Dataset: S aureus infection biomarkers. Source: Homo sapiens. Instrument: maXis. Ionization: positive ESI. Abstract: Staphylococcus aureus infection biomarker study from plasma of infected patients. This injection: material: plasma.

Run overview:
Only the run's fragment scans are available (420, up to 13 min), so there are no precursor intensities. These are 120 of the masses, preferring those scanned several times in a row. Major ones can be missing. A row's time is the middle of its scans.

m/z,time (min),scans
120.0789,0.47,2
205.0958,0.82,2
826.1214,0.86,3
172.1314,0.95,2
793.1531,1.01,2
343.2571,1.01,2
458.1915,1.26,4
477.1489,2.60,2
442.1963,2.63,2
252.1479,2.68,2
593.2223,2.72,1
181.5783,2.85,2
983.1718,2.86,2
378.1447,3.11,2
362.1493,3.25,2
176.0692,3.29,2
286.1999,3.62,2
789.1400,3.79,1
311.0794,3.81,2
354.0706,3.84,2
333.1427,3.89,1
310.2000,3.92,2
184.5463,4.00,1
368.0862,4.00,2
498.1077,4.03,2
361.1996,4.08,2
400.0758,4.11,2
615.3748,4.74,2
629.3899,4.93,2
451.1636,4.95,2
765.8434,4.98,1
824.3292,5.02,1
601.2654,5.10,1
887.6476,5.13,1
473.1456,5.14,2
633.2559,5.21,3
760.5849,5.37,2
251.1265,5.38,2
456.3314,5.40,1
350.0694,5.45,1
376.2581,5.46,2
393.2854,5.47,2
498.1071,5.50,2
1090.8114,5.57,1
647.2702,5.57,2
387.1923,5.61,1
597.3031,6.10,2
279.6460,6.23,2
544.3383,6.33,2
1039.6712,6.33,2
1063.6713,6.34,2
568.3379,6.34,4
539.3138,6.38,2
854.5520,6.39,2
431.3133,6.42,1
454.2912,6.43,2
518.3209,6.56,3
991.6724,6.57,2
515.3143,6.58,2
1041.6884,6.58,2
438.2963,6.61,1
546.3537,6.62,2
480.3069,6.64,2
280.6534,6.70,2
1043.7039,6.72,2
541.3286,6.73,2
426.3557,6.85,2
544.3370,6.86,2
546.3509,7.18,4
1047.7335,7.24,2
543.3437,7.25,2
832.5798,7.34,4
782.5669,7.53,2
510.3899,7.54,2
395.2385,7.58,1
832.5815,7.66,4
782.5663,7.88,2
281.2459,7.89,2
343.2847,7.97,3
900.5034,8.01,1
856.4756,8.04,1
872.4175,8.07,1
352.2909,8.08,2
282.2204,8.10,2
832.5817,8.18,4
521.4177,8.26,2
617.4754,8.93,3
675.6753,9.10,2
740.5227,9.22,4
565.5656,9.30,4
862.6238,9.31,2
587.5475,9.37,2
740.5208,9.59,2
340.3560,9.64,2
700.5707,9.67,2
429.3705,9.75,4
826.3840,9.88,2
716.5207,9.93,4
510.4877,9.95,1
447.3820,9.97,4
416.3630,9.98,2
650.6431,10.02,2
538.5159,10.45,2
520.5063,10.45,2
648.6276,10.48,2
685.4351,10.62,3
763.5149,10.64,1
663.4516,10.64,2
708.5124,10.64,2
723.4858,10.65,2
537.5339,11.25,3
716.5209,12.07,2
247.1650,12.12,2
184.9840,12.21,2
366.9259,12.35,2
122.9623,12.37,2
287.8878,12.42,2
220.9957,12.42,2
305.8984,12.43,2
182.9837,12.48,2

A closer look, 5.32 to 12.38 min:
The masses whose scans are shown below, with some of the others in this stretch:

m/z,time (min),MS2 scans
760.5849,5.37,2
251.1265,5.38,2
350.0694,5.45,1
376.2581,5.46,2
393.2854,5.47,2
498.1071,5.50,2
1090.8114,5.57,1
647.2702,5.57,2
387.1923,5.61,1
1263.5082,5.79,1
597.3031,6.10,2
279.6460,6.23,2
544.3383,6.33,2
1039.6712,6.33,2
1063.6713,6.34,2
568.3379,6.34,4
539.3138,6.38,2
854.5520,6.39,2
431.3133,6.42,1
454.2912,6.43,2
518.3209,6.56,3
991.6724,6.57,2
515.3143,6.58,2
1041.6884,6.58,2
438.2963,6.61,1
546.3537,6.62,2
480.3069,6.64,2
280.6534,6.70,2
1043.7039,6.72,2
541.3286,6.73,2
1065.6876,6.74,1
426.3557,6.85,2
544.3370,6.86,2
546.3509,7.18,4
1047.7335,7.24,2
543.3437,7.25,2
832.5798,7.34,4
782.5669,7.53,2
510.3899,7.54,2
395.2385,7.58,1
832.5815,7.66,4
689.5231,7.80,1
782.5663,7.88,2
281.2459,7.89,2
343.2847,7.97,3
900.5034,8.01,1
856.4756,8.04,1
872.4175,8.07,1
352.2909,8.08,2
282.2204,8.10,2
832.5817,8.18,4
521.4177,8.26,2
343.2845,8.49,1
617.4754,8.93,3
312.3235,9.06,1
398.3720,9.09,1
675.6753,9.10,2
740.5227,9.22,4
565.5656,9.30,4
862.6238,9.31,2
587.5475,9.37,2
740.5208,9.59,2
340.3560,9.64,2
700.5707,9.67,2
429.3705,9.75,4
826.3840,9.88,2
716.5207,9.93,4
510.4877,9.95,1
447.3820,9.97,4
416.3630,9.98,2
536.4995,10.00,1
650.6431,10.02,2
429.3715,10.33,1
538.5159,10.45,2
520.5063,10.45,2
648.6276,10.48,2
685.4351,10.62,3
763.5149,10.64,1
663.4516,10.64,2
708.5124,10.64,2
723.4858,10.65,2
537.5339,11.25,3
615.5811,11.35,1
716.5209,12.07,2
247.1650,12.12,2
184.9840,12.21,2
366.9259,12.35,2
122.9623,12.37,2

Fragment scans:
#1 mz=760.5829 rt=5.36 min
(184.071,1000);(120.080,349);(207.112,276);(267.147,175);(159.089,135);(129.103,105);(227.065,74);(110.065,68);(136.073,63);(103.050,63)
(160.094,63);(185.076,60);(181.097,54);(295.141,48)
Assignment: Ion C42H83NO8P+, likely [M+H]+ of C42H82NO8P; structure open. Confidence 0.84.
Annotated peaks:
  120.080 C8H10N+
  181.097 C7H18O3P+
  184.071 C5H15NO4P+
  207.112 C9H20O3P+
  227.065 C7H16O6P+
  295.141 C16H24O3P+

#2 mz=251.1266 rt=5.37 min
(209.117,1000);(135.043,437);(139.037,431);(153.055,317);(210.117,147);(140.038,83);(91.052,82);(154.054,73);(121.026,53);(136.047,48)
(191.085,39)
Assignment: Best ion formula, uncertain: C14H19O4+. Another ion of the same compound would help confirm this. Confidence 0.76.
Annotated peaks:
  135.043 C8H7O2+
  139.037 C7H7O3+
  209.117 C12H17O3+ (C2H2O lost)

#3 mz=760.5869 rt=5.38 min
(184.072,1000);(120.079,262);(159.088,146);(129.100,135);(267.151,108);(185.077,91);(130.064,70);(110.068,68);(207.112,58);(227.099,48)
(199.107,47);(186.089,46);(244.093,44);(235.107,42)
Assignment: Ion C42H83NO8P+, likely [M+H]+ of C42H82NO8P; structure open. Confidence 0.78. Class: Glycerophospholipids. This scan alone may not settle the call.
Annotated peaks:
  120.079 C8H10N+
  130.064 C9H8N+
  184.072 C5H15NO4P+
  186.089 C12H12NO+
  199.107 C7H20O4P+
  207.112 C9H20O3P+
  235.107 C10H20O4P+

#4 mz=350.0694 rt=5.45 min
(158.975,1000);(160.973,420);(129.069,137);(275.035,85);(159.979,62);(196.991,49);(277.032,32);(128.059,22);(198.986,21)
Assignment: Composition C18H18Cl2NO2+; not identified further. Confidence 1.00.
Annotated peaks:
  129.069 C10H9+
  158.975 C7H5Cl2+
  196.991 C10H7Cl2+
  275.035 C16H13Cl2+ (C2H5NO2 lost)

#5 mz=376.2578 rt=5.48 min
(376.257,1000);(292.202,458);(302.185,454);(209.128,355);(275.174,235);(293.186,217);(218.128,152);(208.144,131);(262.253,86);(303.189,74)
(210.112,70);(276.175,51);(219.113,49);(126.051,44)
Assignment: Composition C21H34N3O3+; not identified further. Confidence 0.94.
Annotated peaks:
  209.128 C11H17N2O2+
  218.128 C12H16N3O+
  275.174 C16H23N2O2+
  376.257 C21H34N3O3+ (precursor)

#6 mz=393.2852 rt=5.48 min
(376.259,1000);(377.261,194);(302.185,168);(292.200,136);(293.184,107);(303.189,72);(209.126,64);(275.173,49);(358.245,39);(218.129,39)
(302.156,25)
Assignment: [M+NH4]+ of C21H33N3O3; best candidate, uncertain: CC(C)(C)C(=O)Nc1cc(NC(=O)C(C)(C)C)cc(NC(=O)C(C)(C)C)c1. Confidence 0.67. Class: Benzene and substituted derivatives.
Possible structures for C21H33N3O3 [M+NH4]+ (probability):
  0.67 CC(C)(C)C(=O)Nc1cc(NC(=O)C(C)(C)C)cc(NC(=O)C(C)(C)C)c1
  0.05 N-[3,5-bis(2-methylbutanoylamino)phenyl]-2-methylbutanamide, CCC(C)C(=O)Nc1cc(NC(=O)C(C)CC)cc(NC(=O)C(C)CC)c1
  0.28 not listed
Annotated peaks:
  209.126 C11H17N2O2+
  275.173 C16H23N2O2+
  292.200 C16H26N3O2+
  293.184 C16H25N2O3+
  302.185 C19H26O3+•
  376.259 C21H34N3O3+ (NH3 lost)

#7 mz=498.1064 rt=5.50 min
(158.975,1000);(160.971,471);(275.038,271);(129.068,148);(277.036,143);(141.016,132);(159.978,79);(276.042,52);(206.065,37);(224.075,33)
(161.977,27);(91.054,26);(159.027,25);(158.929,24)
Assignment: Best ion formula, uncertain: C23H26Cl2NO7+. Confidence 0.59.
Annotated peaks:
  129.068 C10H9+
  158.975 C7H5Cl2+
  160.971 C4HO7+
  275.038 C16H13Cl2+
  277.036 C12H15Cl2O3+

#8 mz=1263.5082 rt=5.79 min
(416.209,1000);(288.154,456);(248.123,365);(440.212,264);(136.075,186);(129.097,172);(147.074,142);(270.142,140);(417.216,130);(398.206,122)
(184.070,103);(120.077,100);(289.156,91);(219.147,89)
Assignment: Small ions: 147.074 C5H11N2O3+, 136.075 C8H10NO+. Possible markers: 136.075 (tyrosine immonium).

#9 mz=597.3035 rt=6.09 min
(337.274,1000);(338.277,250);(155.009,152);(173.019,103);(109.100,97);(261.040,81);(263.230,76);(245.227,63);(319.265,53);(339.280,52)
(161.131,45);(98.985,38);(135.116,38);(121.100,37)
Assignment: Best ion formula, uncertain: C27H50O12P+. This scan alone may not settle the call.

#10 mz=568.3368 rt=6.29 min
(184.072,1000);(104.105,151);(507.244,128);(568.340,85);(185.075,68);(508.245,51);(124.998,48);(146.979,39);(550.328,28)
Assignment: Likely the lipid LPC 22:6 (C30H50NO7P, [M+H]+). Confidence 0.82.
Annotated peaks:
  104.105 C5H14NO+
  124.998 C2H6O4P+
  184.072 C5H15NO4P+
  568.340 C30H51NO7P+ (precursor)

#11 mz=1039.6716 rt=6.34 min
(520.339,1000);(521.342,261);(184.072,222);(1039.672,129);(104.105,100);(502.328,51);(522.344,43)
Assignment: Best ion formula, uncertain: C52H101N2O14P2+. Some main peaks are unassigned, so the spectrum may be mixed.

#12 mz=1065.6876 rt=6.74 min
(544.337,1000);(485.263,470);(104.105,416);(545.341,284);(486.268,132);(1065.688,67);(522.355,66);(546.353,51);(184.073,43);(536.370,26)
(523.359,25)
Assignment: Composition C52H104N2NaO14P2+; not identified further. Some main peaks are unassigned, so the spectrum may be mixed.

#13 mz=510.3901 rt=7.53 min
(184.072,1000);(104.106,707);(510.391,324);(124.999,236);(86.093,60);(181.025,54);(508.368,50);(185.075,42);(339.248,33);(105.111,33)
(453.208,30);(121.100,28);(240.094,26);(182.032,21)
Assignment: Likely the lipid LPC O-18:0 (C26H56NO6P, [M+H]+). Confidence 0.75.
Annotated peaks:
  104.106 C5H14NO+
  124.999 C2H6O4P+
  181.025 C5H10O5P+
  184.072 C5H15NO4P+
  510.391 C26H57NO6P+ (precursor)

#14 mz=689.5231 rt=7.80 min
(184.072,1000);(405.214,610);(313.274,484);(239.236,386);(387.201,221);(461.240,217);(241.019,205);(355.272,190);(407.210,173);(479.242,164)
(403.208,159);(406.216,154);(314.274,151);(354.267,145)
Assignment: Best ion formula, uncertain: C37H74N2O7P+. This scan alone may not settle the call. Confidence 0.71.
Annotated peaks:
  184.072 C5H15NO4P+
  239.236 C16H31O+
  403.208 C19H34NO6P+•
  405.214 C18H34N2O6P+

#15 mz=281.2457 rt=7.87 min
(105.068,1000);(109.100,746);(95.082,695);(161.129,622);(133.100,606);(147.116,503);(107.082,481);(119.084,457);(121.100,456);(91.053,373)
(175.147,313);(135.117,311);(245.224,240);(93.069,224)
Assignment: Composition C18H33O2+; not identified further. This scan alone may not settle the call. Some main peaks are unassigned, so the spectrum may be mixed.

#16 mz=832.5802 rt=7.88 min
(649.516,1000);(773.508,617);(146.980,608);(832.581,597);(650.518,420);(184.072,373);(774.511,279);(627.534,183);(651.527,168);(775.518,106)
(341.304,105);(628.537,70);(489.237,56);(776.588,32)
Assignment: Best ion formula, uncertain: C46H84NNaO8P+. Confidence 0.61. Class: Glycerophospholipids.
Annotated peaks:
  146.980 C2H5NaO4P+
  341.304 C21H41O3+
  649.516 C43H69O4+
  773.508 C43H75NaO8P+ (C3H9N lost)
  775.518 C43H77NaO8P+ (C3H7N lost)
  832.581 C46H84NNaO8P+ (precursor)

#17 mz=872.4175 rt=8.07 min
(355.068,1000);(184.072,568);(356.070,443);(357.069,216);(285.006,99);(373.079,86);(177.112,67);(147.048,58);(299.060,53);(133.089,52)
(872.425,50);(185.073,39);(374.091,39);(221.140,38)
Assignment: Likely siloxane background ion. Confidence 0.95.

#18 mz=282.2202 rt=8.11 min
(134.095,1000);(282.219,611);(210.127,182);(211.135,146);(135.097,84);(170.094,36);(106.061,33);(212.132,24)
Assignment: [M+H]+ of C20H27N; best candidate, uncertain: N-phenyl-4-(2,4,4-trimethylpentan-2-yl)aniline, CC(C)(C)CC(C)(C)c1ccc(Nc2ccccc2)cc1. Confidence 0.58. Class: Benzene and substituted derivatives.
Possible structures for C20H27N [M+H]+ (probability):
  0.58 N-phenyl-4-(2,4,4-trimethylpentan-2-yl)aniline, CC(C)(C)CC(C)(C)c1ccc(Nc2ccccc2)cc1
  0.10 DBDPA, CC(C)(C)c1ccc(Nc2ccc(C(C)(C)C)cc2)cc1
  0.06 4-(2-methylheptan-2-yl)-N-phenylaniline, CCCCCC(C)(C)c1ccc(Nc2ccccc2)cc1
  0.26 not listed
Annotated peaks:
  134.095 C9H12N+
  210.127 C15H16N+ (C5H12 lost)
  211.135 C15H17N+•
  282.219 C20H28N+ (precursor)

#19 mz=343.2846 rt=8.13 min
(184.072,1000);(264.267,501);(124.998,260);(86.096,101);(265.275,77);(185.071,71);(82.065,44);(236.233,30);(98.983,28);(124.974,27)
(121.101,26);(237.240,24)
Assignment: Small ions: 86.096 C5H12N+. Ranked ion formulas (unconfirmed): C21H35N4+, score 0.26.

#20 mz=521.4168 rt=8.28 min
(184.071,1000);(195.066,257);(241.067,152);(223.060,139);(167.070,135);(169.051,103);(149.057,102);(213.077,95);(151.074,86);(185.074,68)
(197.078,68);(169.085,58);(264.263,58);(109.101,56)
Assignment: Small ions: 109.101 C8H13+.

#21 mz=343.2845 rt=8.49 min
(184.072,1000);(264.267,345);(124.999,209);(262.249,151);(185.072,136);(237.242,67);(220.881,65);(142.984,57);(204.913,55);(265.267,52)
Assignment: Ranked ion formulas (unconfirmed): C21H35N4+, score 0.28.

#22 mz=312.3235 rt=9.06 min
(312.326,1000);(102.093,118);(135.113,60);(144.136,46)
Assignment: Best ion formula, uncertain: C20H42NO+. This scan alone may not settle the call.

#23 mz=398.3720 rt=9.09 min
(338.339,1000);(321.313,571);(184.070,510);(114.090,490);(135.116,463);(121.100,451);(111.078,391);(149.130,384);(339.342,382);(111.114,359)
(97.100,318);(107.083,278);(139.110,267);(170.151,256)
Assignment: Small ions: 135.116 C10H15+, 121.100 C9H13+, 97.100 C7H13+.

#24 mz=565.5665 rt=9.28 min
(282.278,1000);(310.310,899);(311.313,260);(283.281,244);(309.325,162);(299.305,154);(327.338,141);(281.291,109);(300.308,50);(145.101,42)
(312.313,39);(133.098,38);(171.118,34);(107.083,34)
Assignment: Likely N-[2-(hexadecanoylamino)ethyl]octadecanamide, CCCCCCCCCCCCCCCCCC(=O)NCCNC(=O)CCCCCCCCCCCCCCC or a close isomer (C36H72N2O2, [M+H]+). Confidence 0.72.
Annotated peaks:
  145.101 C11H13+
  281.291 C18H37N2+
  282.278 C18H36NO+
  299.305 C18H39N2O+
  309.325 C20H41N2+
  310.310 C20H40NO+

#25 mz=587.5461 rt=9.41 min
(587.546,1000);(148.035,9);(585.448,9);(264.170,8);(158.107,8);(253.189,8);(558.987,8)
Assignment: Comes out with scan 24, and the two masses fit one molecule, C36H72N2O2, as [M+H]+ there and [M+Na]+ here. So this ion is probably C36H72N2NaO2+.

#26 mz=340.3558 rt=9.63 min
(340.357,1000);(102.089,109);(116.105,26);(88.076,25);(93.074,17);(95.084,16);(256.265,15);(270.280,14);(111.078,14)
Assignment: Best ion formula, uncertain: C22H46NO+. This scan alone may not settle the call.

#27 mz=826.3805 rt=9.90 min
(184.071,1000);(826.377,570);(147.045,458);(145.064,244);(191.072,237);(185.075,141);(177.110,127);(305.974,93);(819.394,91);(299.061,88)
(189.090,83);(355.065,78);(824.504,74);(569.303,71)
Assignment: Unassigned.

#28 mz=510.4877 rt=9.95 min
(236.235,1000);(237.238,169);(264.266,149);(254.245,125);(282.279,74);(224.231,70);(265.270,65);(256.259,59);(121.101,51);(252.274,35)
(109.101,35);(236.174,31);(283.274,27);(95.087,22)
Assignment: Tentatively the lipid Cer 32:1;O2 (C32H63NO3, [M+H]+). Confidence 0.60.
Annotated peaks:
  121.101 C9H13+
  236.235 C16H30N+
  254.245 C16H32NO+
  264.266 C18H34N+

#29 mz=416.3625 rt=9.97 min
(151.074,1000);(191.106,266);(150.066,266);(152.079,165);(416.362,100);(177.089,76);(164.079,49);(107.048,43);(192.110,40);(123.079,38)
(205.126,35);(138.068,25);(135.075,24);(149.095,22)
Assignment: Ranked ion formulas (unconfirmed): C26H46N3O+, score 0.33.

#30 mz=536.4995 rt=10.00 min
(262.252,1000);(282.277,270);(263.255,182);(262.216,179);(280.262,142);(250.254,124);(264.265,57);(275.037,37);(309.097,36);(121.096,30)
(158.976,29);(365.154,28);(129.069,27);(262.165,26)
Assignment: Tentatively the lipid Cer 34:2;O2 (C34H65NO3, [M+H]+). Confidence 0.53.
Annotated peaks:
  262.216 C17H28NO+
  262.252 C18H32N+
  264.265 C18H34N+
  280.262 C18H34NO+
  282.277 C18H36NO+

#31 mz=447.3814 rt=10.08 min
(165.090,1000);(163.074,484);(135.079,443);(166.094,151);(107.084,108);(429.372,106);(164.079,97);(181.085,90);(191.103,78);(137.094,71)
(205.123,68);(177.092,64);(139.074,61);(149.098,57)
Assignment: Ion C29H51O3+, likely [M+H]+ of C29H50O3; structure open. Confidence 0.85. Class: Prenol lipids.
Possible structures for C29H50O3 [M+H]+ (probability):
  0.50 Tocopherylquinone, CC1=C(C)C(=O)C(CCC(C)(O)CCCC(C)CCCC(C)CCCC(C)C)=C(C)C1=O
  0.06 CC1=C(C)C(=O)C2(CCC(C)CCCC(C)CCCC(C)CCCC(C)C)OC2(C)C1=O
  0.06 CC1=C(C)C2=C(CCC(C)(CCCC(C)CCCC(C)CCCC(C)C)O2)C(C)(O)C1=O
  0.05 Cc1c(O)c(C)c2c(c1CO)OC(C)(CCCC(C)CCCC(C)CCCC(C)C)CC2
  0.04 CC1=C(C)C(C)(O)C(=O)C2=C1OC(C)(CCCC(C)CCCC(C)CCCC(C)C)CC2
  0.29 not listed
Annotated peaks:
  107.084 C8H11+
  135.079 C9H11O+
  137.094 C9H13O+
  139.074 C8H11O2+
  163.074 C10H11O2+
  165.090 C10H13O2+
  181.085 C10H13O3+
  429.372 C29H49O2+ (H2O lost)

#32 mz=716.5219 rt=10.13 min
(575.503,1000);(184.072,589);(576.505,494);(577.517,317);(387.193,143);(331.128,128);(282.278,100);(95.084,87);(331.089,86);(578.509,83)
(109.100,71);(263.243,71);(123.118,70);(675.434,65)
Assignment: Composition C39H75NO8P+; not identified further. Confidence 0.99. Class: Glycerophospholipids.
Annotated peaks:
  95.084 C7H11+
  109.100 C8H13+
  184.072 C5H15NO4P+
  282.278 C18H36NO+
  331.089 C14H20O7P+
  577.517 C37H69O4+

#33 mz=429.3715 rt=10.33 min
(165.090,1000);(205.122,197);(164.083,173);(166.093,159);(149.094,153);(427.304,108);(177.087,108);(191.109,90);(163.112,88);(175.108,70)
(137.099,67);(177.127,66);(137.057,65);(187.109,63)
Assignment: Composition C29H49O2+; not identified further. This scan alone may not settle the call. Confidence 0.94.
Annotated peaks:
  149.094 C10H13O+
  163.112 C11H15O+
  164.083 C10H12O2+•
  165.090 C10H13O2+
  177.127 C12H17O+
  187.109 C13H15O+

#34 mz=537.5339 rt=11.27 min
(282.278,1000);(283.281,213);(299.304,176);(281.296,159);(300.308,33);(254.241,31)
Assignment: Tentatively N-[2-(hexadecanoylamino)ethyl]hexadecanamide, CCCCCCCCCCCCCCCC(=O)NCCNC(=O)CCCCCCCCCCCCCCC or a related isomer (C34H68N2O2, [M+H]+). Confidence 0.68.
Annotated peaks:
  282.278 C18H36NO+
  299.304 C18H39N2O+

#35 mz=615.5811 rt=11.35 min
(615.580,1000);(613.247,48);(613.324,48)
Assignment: Best ion formula, uncertain: C38H76N2NaO2+. This scan alone may not settle the call.

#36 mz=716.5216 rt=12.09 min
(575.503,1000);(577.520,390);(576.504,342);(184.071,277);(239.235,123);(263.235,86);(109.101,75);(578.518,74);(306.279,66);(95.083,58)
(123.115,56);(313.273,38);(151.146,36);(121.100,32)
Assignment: Composition C39H75NO8P+; not identified further.

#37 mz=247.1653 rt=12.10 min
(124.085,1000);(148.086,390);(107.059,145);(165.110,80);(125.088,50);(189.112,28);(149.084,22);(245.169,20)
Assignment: Best ion formula, uncertain: C12H19N6+. Confidence 0.74.
Annotated peaks:
  107.059 C6H7N2+
  124.085 C6H10N3+
  148.086 C8H10N3+ (C4H9N3 lost)

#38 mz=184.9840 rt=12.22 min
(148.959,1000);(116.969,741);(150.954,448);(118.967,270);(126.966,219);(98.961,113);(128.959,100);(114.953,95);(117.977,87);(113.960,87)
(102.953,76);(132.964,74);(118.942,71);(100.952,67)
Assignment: Likely inorganic or metal-containing ion. Confidence 0.80.

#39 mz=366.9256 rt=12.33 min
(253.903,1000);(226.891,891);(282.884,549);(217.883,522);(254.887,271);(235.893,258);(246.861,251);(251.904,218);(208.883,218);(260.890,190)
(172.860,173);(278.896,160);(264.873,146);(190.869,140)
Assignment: Likely inorganic or metal-containing ion. Confidence 0.80.

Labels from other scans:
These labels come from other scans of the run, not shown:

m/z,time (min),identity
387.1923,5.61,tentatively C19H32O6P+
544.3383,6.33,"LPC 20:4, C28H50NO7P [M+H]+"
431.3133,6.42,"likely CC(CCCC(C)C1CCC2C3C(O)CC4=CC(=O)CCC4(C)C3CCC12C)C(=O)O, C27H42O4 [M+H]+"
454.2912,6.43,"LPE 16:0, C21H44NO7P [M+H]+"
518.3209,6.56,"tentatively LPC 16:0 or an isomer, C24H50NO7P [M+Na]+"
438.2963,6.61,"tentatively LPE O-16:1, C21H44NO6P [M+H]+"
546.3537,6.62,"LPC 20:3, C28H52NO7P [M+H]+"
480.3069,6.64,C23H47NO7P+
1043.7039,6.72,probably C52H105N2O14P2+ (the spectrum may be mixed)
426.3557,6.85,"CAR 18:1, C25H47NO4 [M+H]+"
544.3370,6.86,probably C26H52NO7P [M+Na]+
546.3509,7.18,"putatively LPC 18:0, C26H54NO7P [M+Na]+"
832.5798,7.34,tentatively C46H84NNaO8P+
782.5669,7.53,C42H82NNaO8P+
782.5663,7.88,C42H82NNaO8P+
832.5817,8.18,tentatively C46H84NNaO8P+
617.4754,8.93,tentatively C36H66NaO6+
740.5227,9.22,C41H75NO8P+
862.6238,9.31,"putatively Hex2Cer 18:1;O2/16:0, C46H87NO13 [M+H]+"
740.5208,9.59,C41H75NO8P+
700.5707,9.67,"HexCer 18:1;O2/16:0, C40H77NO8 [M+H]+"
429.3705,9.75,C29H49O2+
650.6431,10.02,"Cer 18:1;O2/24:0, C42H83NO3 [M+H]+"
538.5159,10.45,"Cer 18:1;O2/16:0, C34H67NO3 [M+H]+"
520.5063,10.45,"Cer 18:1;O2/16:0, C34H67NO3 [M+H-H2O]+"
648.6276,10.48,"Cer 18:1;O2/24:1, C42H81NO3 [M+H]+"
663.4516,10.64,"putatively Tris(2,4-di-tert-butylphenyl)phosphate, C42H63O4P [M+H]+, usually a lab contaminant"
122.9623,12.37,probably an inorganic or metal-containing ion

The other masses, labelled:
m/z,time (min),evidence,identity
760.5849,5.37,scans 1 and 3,probably C42H82NO8P [M+H]+
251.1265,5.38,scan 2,tentatively C14H19O4+
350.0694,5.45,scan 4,C18H18Cl2NO2+
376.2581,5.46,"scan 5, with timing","probably [M+H]+ of the molecule that gives 393.2854 (C21H33N3O3), usually a lab contaminant"
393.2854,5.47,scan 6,"tentatively CC(C)(C)C(=O)Nc1cc(NC(=O)C(C)(C)C)cc(NC(=O)C(C)(C)C)c1, C21H33N3O3 [M+NH4]+, usually a lab contaminant"
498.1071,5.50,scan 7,tentatively C23H26Cl2NO7+
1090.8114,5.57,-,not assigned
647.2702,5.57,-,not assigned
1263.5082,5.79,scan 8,not assigned
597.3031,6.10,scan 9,tentatively C27H50O12P+
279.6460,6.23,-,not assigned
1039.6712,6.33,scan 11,tentatively C52H101N2O14P2+ (the spectrum may be mixed)
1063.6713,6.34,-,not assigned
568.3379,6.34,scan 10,"likely LPC 22:6, C30H50NO7P [M+H]+"
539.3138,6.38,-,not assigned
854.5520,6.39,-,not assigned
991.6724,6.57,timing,probably [2M+H]+ of the molecule that gives 518.3209 (tentatively LPC 16:0 or an isomer)
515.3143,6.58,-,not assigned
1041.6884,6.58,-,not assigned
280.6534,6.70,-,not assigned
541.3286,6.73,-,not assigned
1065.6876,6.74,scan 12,probably C52H104N2NaO14P2+ (the spectrum may be mixed)
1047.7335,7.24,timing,probably [2M+H]+ of the molecule that gives 546.3509 (putatively LPC 18:0)
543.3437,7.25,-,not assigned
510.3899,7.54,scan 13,"likely LPC O-18:0, C26H56NO6P [M+H]+"
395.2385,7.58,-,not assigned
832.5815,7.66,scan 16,tentatively C46H84NNaO8P+
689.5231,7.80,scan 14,tentatively C37H74N2O7P+
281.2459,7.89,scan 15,probably C18H33O2+ (the spectrum may be mixed)
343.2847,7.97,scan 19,not assigned
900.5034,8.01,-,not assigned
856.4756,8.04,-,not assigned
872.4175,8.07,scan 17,probably a siloxane background ion
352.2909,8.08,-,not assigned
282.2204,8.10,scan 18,"tentatively N-phenyl-4-(2,4,4-trimethylpentan-2-yl)aniline, C20H27N [M+H]+, usually a lab contaminant"
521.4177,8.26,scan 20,not assigned
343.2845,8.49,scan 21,not assigned
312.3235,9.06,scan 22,tentatively C20H42NO+
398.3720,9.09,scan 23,not assigned
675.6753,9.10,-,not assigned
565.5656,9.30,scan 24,"likely N-[2-(hexadecanoylamino)ethyl]octadecanamide or an isomer, C36H72N2O2 [M+H]+, usually a lab contaminant"
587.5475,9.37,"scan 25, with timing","probably [M+Na]+ of the molecule that gives 565.5656 (likely N-[2-(hexadecanoylamino)ethyl]octadecanamide or an isomer), usually a lab contaminant"
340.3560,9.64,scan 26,tentatively C22H46NO+
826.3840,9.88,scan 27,not assigned
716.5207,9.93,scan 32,C39H75NO8P+
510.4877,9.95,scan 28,"tentatively Cer 32:1;O2, C32H63NO3 [M+H]+"
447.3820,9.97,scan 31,probably C29H50O3 [M+H]+
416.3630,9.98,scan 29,not assigned
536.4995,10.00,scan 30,"tentatively Cer 34:2;O2, C34H65NO3 [M+H]+"
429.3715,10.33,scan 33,probably C29H49O2+
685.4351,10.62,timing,"probably [M+Na]+ of the molecule that gives 663.4516 (putatively Tris(2,4-di-tert-butylphenyl)phosphate), usually a lab contaminant"
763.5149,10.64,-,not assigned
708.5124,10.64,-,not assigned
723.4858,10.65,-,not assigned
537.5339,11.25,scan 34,"tentatively N-[2-(hexadecanoylamino)ethyl]hexadecanamide or an isomer, C34H68N2O2 [M+H]+, usually a lab contaminant"
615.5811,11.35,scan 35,tentatively C38H76N2NaO2+
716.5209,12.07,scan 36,probably C39H75NO8P+
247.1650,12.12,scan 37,tentatively C12H19N6+
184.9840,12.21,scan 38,probably an inorganic or metal-containing ion
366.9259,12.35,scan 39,probably an inorganic or metal-containing ion

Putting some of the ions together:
- At 5.47 min, 2 masses probably come from one molecule, tentatively CC(C)(C)C(=O)Nc1cc(NC(=O)C(C)(C)C)cc(NC(=O)C(C)(C)C)c1 (C21H33N3O3), usually a lab contaminant: 393.2854 [M+NH4]+ and 376.2581 [M+H]+.
- At 6.56 min, 2 masses probably come from one molecule, tentatively LPC 16:0 or an isomer (C24H50NO7P): 518.3209 [M+Na]+ and 991.6724 [2M+H]+.
- At 7.18 min, 2 masses probably come from one molecule, putatively LPC 18:0 (C26H54NO7P): 546.3509 [M+Na]+ and 1047.7335 [2M+H]+.
- At 9.30 min, 2 masses probably come from one molecule, likely N-[2-(hexadecanoylamino)ethyl]octadecanamide or an isomer (C36H72N2O2), usually a lab contaminant: 565.5656 [M+H]+ and 587.5475 [M+Na]+.
- At 10.64 min, 2 masses probably come from one molecule, putatively Tris(2,4-di-tert-butylphenyl)phosphate (C42H63O4P), usually a lab contaminant: 663.4516 [M+H]+ and 685.4351 [M+Na]+.